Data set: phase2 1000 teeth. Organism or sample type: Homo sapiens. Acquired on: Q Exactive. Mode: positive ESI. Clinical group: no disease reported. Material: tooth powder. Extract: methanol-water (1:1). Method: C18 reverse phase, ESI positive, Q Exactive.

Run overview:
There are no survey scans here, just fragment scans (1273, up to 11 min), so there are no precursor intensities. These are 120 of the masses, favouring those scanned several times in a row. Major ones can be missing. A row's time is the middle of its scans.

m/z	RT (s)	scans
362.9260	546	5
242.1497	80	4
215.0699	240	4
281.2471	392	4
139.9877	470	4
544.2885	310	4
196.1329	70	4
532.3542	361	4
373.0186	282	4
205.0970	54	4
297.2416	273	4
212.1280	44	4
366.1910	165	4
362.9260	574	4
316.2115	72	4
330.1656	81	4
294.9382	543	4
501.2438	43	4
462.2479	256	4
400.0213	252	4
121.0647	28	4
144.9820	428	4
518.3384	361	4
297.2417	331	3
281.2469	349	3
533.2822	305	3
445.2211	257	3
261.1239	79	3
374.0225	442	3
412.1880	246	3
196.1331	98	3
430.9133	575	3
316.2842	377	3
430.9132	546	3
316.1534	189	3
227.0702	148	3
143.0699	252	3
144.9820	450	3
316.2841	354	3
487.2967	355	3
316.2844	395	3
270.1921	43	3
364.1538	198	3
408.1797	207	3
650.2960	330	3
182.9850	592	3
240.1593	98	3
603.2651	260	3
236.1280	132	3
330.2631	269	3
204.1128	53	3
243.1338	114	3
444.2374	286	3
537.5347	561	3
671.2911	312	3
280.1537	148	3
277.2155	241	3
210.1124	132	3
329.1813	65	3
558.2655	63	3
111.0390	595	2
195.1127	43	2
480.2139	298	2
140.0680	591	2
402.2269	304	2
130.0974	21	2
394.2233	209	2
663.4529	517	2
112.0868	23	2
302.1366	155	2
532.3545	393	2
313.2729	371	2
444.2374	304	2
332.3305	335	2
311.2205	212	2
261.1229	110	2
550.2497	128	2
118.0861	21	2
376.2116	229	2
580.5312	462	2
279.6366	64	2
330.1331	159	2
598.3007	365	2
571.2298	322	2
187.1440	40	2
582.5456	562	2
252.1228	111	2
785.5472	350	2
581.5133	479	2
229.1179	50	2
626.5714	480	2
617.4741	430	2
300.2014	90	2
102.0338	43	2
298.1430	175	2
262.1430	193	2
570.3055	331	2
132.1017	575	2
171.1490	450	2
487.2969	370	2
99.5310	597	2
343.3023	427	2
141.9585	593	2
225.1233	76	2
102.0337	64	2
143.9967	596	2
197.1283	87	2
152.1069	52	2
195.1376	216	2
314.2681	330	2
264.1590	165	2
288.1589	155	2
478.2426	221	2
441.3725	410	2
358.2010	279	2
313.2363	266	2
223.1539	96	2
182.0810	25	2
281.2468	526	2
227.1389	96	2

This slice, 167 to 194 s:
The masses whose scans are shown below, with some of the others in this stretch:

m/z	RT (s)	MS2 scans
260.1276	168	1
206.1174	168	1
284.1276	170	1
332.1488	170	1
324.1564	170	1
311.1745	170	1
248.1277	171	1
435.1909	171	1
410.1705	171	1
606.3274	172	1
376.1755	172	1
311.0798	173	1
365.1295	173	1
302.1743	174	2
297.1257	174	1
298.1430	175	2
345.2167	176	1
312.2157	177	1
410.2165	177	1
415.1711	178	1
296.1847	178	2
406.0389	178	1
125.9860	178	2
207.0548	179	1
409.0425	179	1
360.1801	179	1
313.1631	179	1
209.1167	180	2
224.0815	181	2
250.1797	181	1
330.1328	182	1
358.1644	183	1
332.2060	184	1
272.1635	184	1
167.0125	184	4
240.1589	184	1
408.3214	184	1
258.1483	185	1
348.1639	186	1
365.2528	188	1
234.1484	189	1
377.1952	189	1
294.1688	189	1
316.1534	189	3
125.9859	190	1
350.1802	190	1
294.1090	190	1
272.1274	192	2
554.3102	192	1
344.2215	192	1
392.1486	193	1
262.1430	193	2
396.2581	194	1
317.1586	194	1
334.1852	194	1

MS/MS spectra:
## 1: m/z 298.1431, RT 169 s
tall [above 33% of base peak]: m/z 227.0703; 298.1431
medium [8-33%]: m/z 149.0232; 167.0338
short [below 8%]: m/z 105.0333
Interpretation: Best ion formula, uncertain: C18H20NO3+. Confidence 0.81.
Peak formulas, by exact mass: 149.0232 C8H5O3+ | 227.0703 C14H11O3+ | 298.1431 C18H20NO3+ precursor

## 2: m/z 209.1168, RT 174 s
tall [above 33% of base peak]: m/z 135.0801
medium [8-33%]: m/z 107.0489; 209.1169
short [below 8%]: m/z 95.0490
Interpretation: Ion formula C12H17O3+; adduct and structure open. Confidence 0.99.
Peak formulas, by exact mass: 107.0489 C7H7O+ | 135.0801 C9H11O+ | 209.1169 C12H17O3+ precursor

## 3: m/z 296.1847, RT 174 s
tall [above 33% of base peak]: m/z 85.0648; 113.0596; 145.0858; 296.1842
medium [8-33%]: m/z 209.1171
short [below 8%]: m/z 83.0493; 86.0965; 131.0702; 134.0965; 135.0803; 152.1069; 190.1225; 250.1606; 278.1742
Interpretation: Ion formula C16H26NO4+; adduct and structure open. Confidence 0.91.
Peak formulas, by exact mass: 85.0648 C5H9O+ | 113.0596 C6H9O2+ | 131.0702 C6H11O3+ | 134.0965 C9H12N+ | 135.0803 C9H11O+ | 145.0858 C7H13O3+ | 152.1069 C9H14NO+ | 209.1171 C12H17O3+ | 278.1742 C16H24NO3+ | 296.1842 C16H26NO4+ precursor

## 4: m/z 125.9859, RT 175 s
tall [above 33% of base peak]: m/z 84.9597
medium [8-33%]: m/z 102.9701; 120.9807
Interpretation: Likely calcium adduct ion: CaC3H4NO2+. Confidence 0.65.

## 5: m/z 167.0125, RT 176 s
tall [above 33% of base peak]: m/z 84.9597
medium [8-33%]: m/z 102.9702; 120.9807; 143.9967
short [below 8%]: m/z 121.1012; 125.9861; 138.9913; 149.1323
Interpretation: Likely inorganic or metal-containing ion. Confidence 0.80.

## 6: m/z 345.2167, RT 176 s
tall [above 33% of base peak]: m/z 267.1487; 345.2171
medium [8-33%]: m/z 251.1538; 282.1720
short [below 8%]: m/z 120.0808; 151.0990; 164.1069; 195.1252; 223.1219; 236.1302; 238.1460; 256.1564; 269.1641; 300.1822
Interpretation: C20H29N2O3+; most likely C20H28N2O3 as [M+H]+. No structure assigned. Confidence 0.87.
Peak formulas, by exact mass: 164.1069 C10H14NO+ | 251.1538 C17H19N2+ | 267.1487 C17H19N2O+ | 269.1641 C17H21N2O+ | 282.1720 C18H22N2O+• | 345.2171 C20H29N2O3+ precursor

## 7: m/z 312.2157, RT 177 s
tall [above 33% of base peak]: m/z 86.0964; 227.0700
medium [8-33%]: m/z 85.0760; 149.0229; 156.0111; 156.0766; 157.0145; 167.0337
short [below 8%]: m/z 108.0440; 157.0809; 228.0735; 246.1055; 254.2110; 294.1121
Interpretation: By mass alone: 86.0964 C5H12N+, 85.0760 C4H9N2+. Commonly read as 86.0964 (leucine or isoleucine immonium), though other structures fit.

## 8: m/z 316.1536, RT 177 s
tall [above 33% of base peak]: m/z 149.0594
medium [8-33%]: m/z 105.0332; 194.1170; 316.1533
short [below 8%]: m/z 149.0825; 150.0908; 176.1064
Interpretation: Ion formula C18H22NO4+; adduct and structure open. Confidence 1.00.
Peak formulas, by exact mass: 105.0332 C7H5O+ | 149.0594 C9H9O2+ | 150.0908 C9H12NO+ | 194.1170 C11H16NO2+ | 316.1533 C18H22NO4+ precursor

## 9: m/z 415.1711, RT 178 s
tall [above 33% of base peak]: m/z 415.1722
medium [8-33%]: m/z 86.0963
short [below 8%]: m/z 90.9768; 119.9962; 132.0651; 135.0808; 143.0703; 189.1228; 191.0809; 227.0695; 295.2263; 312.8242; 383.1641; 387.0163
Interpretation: Formula candidates: C19H31N2O4S2+ 0.21. By mass alone: 143.0703 C7H11O3+, 135.0808 C9H11O+, 132.0651 C5H10NO3+, 86.0963 C5H12N+. Commonly read as 86.0963 (leucine or isoleucine immonium), though other structures fit.

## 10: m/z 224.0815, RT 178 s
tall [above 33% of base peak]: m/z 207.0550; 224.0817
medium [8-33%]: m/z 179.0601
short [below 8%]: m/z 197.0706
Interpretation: [M+H]+ of C13H9N3O, probably phenazine-1-carboxamide, NC(=O)c1cccc2nc3ccccc3nc12. Confidence 0.86.
Candidates for C13H9N3O [M+H]+, with the chance of each: phenazine-1-carboxamide, NC(=O)c1cccc2nc3ccccc3nc12 (0.86) | other (0.14)
Peak formulas, by exact mass: 179.0601 C12H7N2+ | 207.0550 C13H7N2O+ | 224.0817 C13H10N3O+ precursor

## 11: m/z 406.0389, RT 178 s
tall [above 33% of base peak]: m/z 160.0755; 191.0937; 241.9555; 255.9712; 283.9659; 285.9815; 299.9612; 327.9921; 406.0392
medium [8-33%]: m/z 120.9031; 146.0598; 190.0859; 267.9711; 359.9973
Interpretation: Formula candidates: C17H17BrN3O4+ 0.64. If right, neutral C17H16BrN3O4, [M+H]+. Assuming C17H17BrN3O4+: peaks explained: 359.9973 C15H11BrN3O3+, 327.9921 C11H11BrN3O4+, 299.9612 C9H7BrN3O4+, 285.9815 C9H9BrN3O3+, 283.9659 C9H7BrN3O3+, 267.9711 C9H7BrN3O2+, 255.9712 C8H7BrN3O2+, 241.9555 C7H5BrN3O2+, 190.0859 C11H12NO2+, 160.0755 C10H10NO+, 146.0598 C9H8NO+. Mass differences fit C2H6O to 359.9973, C6H6 to 327.9921.

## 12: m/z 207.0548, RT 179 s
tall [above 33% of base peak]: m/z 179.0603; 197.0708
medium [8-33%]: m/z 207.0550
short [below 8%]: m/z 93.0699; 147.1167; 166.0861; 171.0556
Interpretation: Comes out with scan 10, and the two masses fit one molecule, C13H9N3O, as [M+H]+ there and [M+H-NH3]+ here. Going by this scan only: [M+H-H2O]+ of C13H8N2O2, probably phenazine-1-carboxylic acid, O=C(O)c1cccc2nc3ccccc3nc12. Confidence 0.88.
Candidates for C13H8N2O2 [M+H-H2O]+, with the chance of each: phenazine-1-carboxylic acid, O=C(O)c1cccc2nc3ccccc3nc12 (0.88) | other (0.12)
Peak formulas, by exact mass: 179.0603 C12H7N2+ | 207.0550 C13H7N2O+ precursor

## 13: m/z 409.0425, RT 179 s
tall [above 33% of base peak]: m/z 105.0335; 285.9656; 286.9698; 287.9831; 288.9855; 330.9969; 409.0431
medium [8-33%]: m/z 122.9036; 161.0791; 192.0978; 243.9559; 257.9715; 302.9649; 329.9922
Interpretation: Mass differences fit C6H6 to 330.9969.

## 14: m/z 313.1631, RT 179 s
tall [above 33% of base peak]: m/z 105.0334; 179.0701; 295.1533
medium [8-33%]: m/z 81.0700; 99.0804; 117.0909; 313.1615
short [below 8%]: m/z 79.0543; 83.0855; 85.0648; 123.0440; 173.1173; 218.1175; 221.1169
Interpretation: Ion C16H25O6+; neutral C16H24O6, RDBE 5; structure open.
Peak formulas, by exact mass: 81.0700 C6H9+ | 99.0804 C6H11O+ | 105.0334 C7H5O+ | 117.0909 C6H13O2+ | 123.0440 C7H7O2+ | 173.1173 C9H17O3+ | 179.0701 C10H11O3+ | 221.1169 C13H17O3+ | 295.1533 C16H23O5+ | 313.1615 C16H25O6+ precursor

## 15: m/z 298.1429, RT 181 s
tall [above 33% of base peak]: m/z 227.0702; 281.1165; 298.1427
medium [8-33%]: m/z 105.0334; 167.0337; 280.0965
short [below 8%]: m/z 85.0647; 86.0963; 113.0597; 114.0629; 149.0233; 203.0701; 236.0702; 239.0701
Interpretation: Ion formula C18H20NO3+; adduct and structure open. Confidence 0.94.
Peak formulas, by exact mass: 85.0647 C5H9O+ | 86.0963 C5H12N+ | 105.0334 C7H5O+ | 113.0597 C6H9O2+ | 149.0233 C8H5O3+ | 203.0701 C12H11O3+ | 227.0702 C14H11O3+ | 236.0702 C15H10NO2+ | 239.0701 C15H11O3+ | 281.1165 C18H17O3+ | 298.1427 C18H20NO3+ precursor

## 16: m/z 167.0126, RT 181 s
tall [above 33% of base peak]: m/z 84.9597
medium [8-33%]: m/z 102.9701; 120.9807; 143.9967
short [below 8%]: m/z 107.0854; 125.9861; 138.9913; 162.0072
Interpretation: Likely inorganic or metal-containing ion. Confidence 0.80.

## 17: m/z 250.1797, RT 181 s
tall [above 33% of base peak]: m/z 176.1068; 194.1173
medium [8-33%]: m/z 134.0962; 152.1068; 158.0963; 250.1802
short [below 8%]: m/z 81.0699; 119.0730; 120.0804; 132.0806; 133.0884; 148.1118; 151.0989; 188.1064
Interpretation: C15H24NO2+; most likely C15H23NO2 as [M+H]+. No structure assigned. Confidence 0.97.
Peak formulas, by exact mass: 81.0699 C6H9+ | 120.0804 C8H10N+ | 132.0806 C9H10N+ | 134.0962 C9H12N+ | 152.1068 C9H14NO+ | 176.1068 C11H14NO+ | 194.1173 C11H16NO2+ | 250.1802 C15H24NO2+ precursor

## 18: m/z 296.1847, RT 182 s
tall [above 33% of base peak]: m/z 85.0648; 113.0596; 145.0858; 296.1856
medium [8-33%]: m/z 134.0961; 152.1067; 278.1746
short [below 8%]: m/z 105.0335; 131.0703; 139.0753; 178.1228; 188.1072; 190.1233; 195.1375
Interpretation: Ion formula C16H26NO4+; adduct and structure open. Confidence 0.91.
Peak formulas, by exact mass: 85.0648 C5H9O+ | 113.0596 C6H9O2+ | 131.0703 C6H11O3+ | 134.0961 C9H12N+ | 145.0858 C7H13O3+ | 152.1067 C9H14NO+ | 278.1746 C16H24NO3+ | 296.1856 C16H26NO4+ precursor

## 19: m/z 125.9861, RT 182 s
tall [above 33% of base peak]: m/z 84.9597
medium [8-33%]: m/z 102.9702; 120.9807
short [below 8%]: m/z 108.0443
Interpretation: Likely calcium adduct ion: CaC3H4NO2+. Confidence 0.65.

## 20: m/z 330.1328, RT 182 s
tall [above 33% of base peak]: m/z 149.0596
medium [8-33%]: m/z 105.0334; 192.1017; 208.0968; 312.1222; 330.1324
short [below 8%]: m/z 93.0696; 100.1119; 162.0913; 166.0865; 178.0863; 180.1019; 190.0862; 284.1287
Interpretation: C18H20NO5+; most likely C18H19NO5 as [M+H]+. No structure assigned. Confidence 0.89. Likely class: Benzene and substituted derivatives.
Peak formulas, by exact mass: 105.0334 C7H5O+ | 149.0596 C9H9O2+ | 178.0863 C10H12NO2+ | 192.1017 C11H14NO2+ | 208.0968 C11H14NO3+ | 312.1222 C18H18NO4+ | 330.1324 C18H20NO5+ precursor

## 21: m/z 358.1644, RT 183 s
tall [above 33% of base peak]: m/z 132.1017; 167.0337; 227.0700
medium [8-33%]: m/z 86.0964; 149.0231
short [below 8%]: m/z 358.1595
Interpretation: Ion formula C20H24NO5+; adduct and structure open. Confidence 0.97.
Peak formulas, by exact mass: 86.0964 C5H12N+ | 132.1017 C6H14NO2+ | 149.0231 C8H5O3+ | 167.0337 C8H7O4+ | 227.0700 C14H11O3+

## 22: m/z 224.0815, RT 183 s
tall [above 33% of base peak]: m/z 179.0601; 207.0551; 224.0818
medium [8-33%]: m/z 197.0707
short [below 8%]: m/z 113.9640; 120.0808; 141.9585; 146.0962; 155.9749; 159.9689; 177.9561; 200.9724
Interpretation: [M+H]+ of C13H9N3O, probably phenazine-1-carboxamide, NC(=O)c1cccc2nc3ccccc3nc12. Confidence 0.86.
Candidates for C13H9N3O [M+H]+, with the chance of each: phenazine-1-carboxamide, NC(=O)c1cccc2nc3ccccc3nc12 (0.86) | other (0.14)
Peak formulas, by exact mass: 179.0601 C12H7N2+ | 197.0707 C12H9N2O+ | 207.0551 C13H7N2O+ | 224.0818 C13H10N3O+ precursor

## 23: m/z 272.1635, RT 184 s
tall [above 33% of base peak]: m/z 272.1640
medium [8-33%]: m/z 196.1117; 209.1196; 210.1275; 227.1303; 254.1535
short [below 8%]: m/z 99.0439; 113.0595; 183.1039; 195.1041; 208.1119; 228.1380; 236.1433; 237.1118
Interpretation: C17H22NO2+; most likely C17H21NO2 as [M+H]+. No structure assigned. Confidence 0.97.
Peak formulas, by exact mass: 99.0439 C5H7O2+ | 113.0595 C6H9O2+ | 195.1041 C14H13N+• | 196.1117 C14H14N+ | 208.1119 C15H14N+ | 209.1196 C15H15N+• | 210.1275 C15H16N+ | 227.1303 C15H17NO+• | 228.1380 C15H18NO+ | 236.1433 C17H18N+ | 254.1535 C17H20NO+ | 272.1640 C17H22NO2+ precursor

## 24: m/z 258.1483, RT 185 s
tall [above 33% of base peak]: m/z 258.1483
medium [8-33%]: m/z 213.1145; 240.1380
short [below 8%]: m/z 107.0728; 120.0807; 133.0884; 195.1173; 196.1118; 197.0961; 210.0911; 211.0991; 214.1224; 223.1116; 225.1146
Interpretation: C16H20NO2+; most likely C16H19NO2 as [M+H]+. No structure assigned. Confidence 0.99.
Peak formulas, by exact mass: 120.0807 C8H10N+ | 195.1173 C15H15+ | 196.1118 C14H14N+ | 197.0961 C14H13O+ | 210.0911 C14H12NO+ | 213.1145 C14H15NO+• | 214.1224 C14H16NO+ | 223.1116 C16H15O+ | 225.1146 C15H15NO+• | 240.1380 C16H18NO+ | 258.1483 C16H20NO2+ precursor

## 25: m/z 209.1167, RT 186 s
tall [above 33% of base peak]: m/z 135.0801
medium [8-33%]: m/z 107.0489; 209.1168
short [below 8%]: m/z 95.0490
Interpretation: Ion formula C12H17O3+; adduct and structure open. Confidence 0.99.
Peak formulas, by exact mass: 107.0489 C7H7O+ | 135.0801 C9H11O+ | 209.1168 C12H17O3+ precursor

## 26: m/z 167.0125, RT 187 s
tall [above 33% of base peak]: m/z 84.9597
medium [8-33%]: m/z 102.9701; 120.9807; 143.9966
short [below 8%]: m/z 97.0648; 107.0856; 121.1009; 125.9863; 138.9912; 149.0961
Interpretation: Likely inorganic or metal-containing ion. Confidence 0.80.

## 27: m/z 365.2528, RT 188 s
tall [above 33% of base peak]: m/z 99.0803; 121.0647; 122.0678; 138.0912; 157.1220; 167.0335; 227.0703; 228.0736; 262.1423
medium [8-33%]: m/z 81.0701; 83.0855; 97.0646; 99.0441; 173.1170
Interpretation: Best ion formula, uncertain: C18H37O7+. This ion alone may not settle the call. Confidence 0.57.
Peak formulas, by exact mass: 81.0701 C6H9+ | 83.0855 C6H11+ | 97.0646 C6H9O+ | 99.0441 C5H7O2+ | 99.0803 C6H11O+ | 121.0647 C8H9O+ | 157.1220 C9H17O2+ | 173.1170 C9H17O3+

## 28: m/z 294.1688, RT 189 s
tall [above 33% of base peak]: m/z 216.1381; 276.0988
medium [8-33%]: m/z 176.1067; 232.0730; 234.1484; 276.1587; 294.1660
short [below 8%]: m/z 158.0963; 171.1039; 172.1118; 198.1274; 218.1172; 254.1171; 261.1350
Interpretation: Ion formula C16H24NO4+; adduct and structure open. Confidence 0.94.
Peak formulas, by exact mass: 176.1067 C11H14NO+ | 216.1381 C14H18NO+ | 234.1484 C14H20NO2+ | 276.1587 C16H22NO3+

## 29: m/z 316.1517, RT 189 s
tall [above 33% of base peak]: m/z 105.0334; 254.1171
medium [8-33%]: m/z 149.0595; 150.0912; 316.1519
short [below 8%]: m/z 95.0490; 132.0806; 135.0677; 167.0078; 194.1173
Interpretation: Ion formula C16H23NNaO4+; adduct and structure open. This ion alone may not settle the call.

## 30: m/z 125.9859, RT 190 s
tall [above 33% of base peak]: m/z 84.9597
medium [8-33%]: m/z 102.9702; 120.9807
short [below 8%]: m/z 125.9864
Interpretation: Likely calcium adduct ion: CaC3H4NO2+. Confidence 0.65.

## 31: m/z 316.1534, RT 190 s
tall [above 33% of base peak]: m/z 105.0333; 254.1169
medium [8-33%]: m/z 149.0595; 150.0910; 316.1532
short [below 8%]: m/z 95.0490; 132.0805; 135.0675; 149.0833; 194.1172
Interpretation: C18H22NO4+; most likely C18H21NO4 as [M+H]+. No structure assigned. Confidence 0.80.
Peak formulas, by exact mass: 105.0333 C7H5O+ | 149.0595 C9H9O2+ | 150.0910 C9H12NO+ | 194.1172 C11H16NO2+ | 254.1169 C16H16NO2+ | 316.1532 C18H22NO4+ precursor

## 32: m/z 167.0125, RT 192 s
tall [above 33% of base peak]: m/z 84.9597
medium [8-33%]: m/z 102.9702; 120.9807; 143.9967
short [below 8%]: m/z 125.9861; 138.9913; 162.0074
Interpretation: Likely inorganic or metal-containing ion. Confidence 0.80.

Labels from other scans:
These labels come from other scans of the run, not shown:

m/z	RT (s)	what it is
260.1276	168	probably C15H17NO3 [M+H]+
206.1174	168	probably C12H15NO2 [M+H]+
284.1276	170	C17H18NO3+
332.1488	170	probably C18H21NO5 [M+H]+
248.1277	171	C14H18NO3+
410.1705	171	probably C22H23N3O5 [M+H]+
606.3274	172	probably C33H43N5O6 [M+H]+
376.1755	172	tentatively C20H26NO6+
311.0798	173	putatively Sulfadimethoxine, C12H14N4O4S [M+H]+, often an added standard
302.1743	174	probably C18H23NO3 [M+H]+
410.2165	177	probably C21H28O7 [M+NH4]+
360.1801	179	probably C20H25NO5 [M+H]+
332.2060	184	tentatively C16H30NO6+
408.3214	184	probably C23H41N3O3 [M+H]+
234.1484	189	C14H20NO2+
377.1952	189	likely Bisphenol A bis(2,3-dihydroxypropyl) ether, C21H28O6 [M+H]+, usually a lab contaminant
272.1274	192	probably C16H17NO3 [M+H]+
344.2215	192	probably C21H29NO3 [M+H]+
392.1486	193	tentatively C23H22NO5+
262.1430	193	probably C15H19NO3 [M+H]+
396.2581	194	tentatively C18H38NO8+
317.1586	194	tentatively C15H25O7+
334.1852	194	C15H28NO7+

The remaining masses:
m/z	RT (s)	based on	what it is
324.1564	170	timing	probably [M+Na]+ of the molecule that gives 302.1743 (C18H23NO3)
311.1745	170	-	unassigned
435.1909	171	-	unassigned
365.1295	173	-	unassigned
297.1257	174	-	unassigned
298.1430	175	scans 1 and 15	tentatively C18H20NO3+
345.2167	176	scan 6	probably C20H28N2O3 [M+H]+
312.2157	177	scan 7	unassigned
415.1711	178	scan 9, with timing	probably [M+Na]+ of the molecule that gives 410.2165 (C21H28O7)
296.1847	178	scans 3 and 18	C16H26NO4+
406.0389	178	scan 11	unassigned
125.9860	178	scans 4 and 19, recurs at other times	probably a calcium adduct ion (perhaps background, or a peak's tail)
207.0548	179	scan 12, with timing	likely phenazine-1-carboxylic acid, C13H8N2O2 [M+H-H2O]+, though it may just be [M+H-NH3]+ of the molecule that gives 224.0815 (likely phenazine-1-carboxamide)
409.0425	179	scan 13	unassigned
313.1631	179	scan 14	C16H25O6+
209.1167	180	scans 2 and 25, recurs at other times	C12H17O3+ (perhaps background, or a peak's tail)
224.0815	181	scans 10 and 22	likely phenazine-1-carboxamide, C13H9N3O [M+H]+
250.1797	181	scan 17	probably C15H23NO2 [M+H]+
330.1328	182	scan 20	probably C18H19NO5 [M+H]+
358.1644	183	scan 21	C20H24NO5+
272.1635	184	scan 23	probably C17H21NO2 [M+H]+
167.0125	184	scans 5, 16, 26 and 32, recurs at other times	probably an inorganic or metal-containing ion (perhaps background, or a peak's tail)
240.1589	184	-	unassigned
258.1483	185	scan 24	probably C16H19NO2 [M+H]+
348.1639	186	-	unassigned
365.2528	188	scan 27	tentatively C18H37O7+
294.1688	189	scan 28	C16H24NO4+
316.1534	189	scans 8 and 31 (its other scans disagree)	probably C18H21NO4 [M+H]+
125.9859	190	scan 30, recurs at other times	probably a calcium adduct ion (perhaps background, or a peak's tail)
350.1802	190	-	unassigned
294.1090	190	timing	probably [M+Na]+ of the molecule that gives 272.1274 (C16H17NO3)
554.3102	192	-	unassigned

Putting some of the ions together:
- At 174 s, 2 masses probably come from one molecule, C18H23NO3: 302.1743 [M+H]+ and 324.1564 [M+Na]+.
- At 177 s, 2 masses probably come from one molecule, C21H28O7: 410.2165 [M+NH4]+ and 415.1711 [M+Na]+.
- At 192 s, 2 masses probably come from one molecule, C16H17NO3: 272.1274 [M+H]+ and 294.1090 [M+Na]+.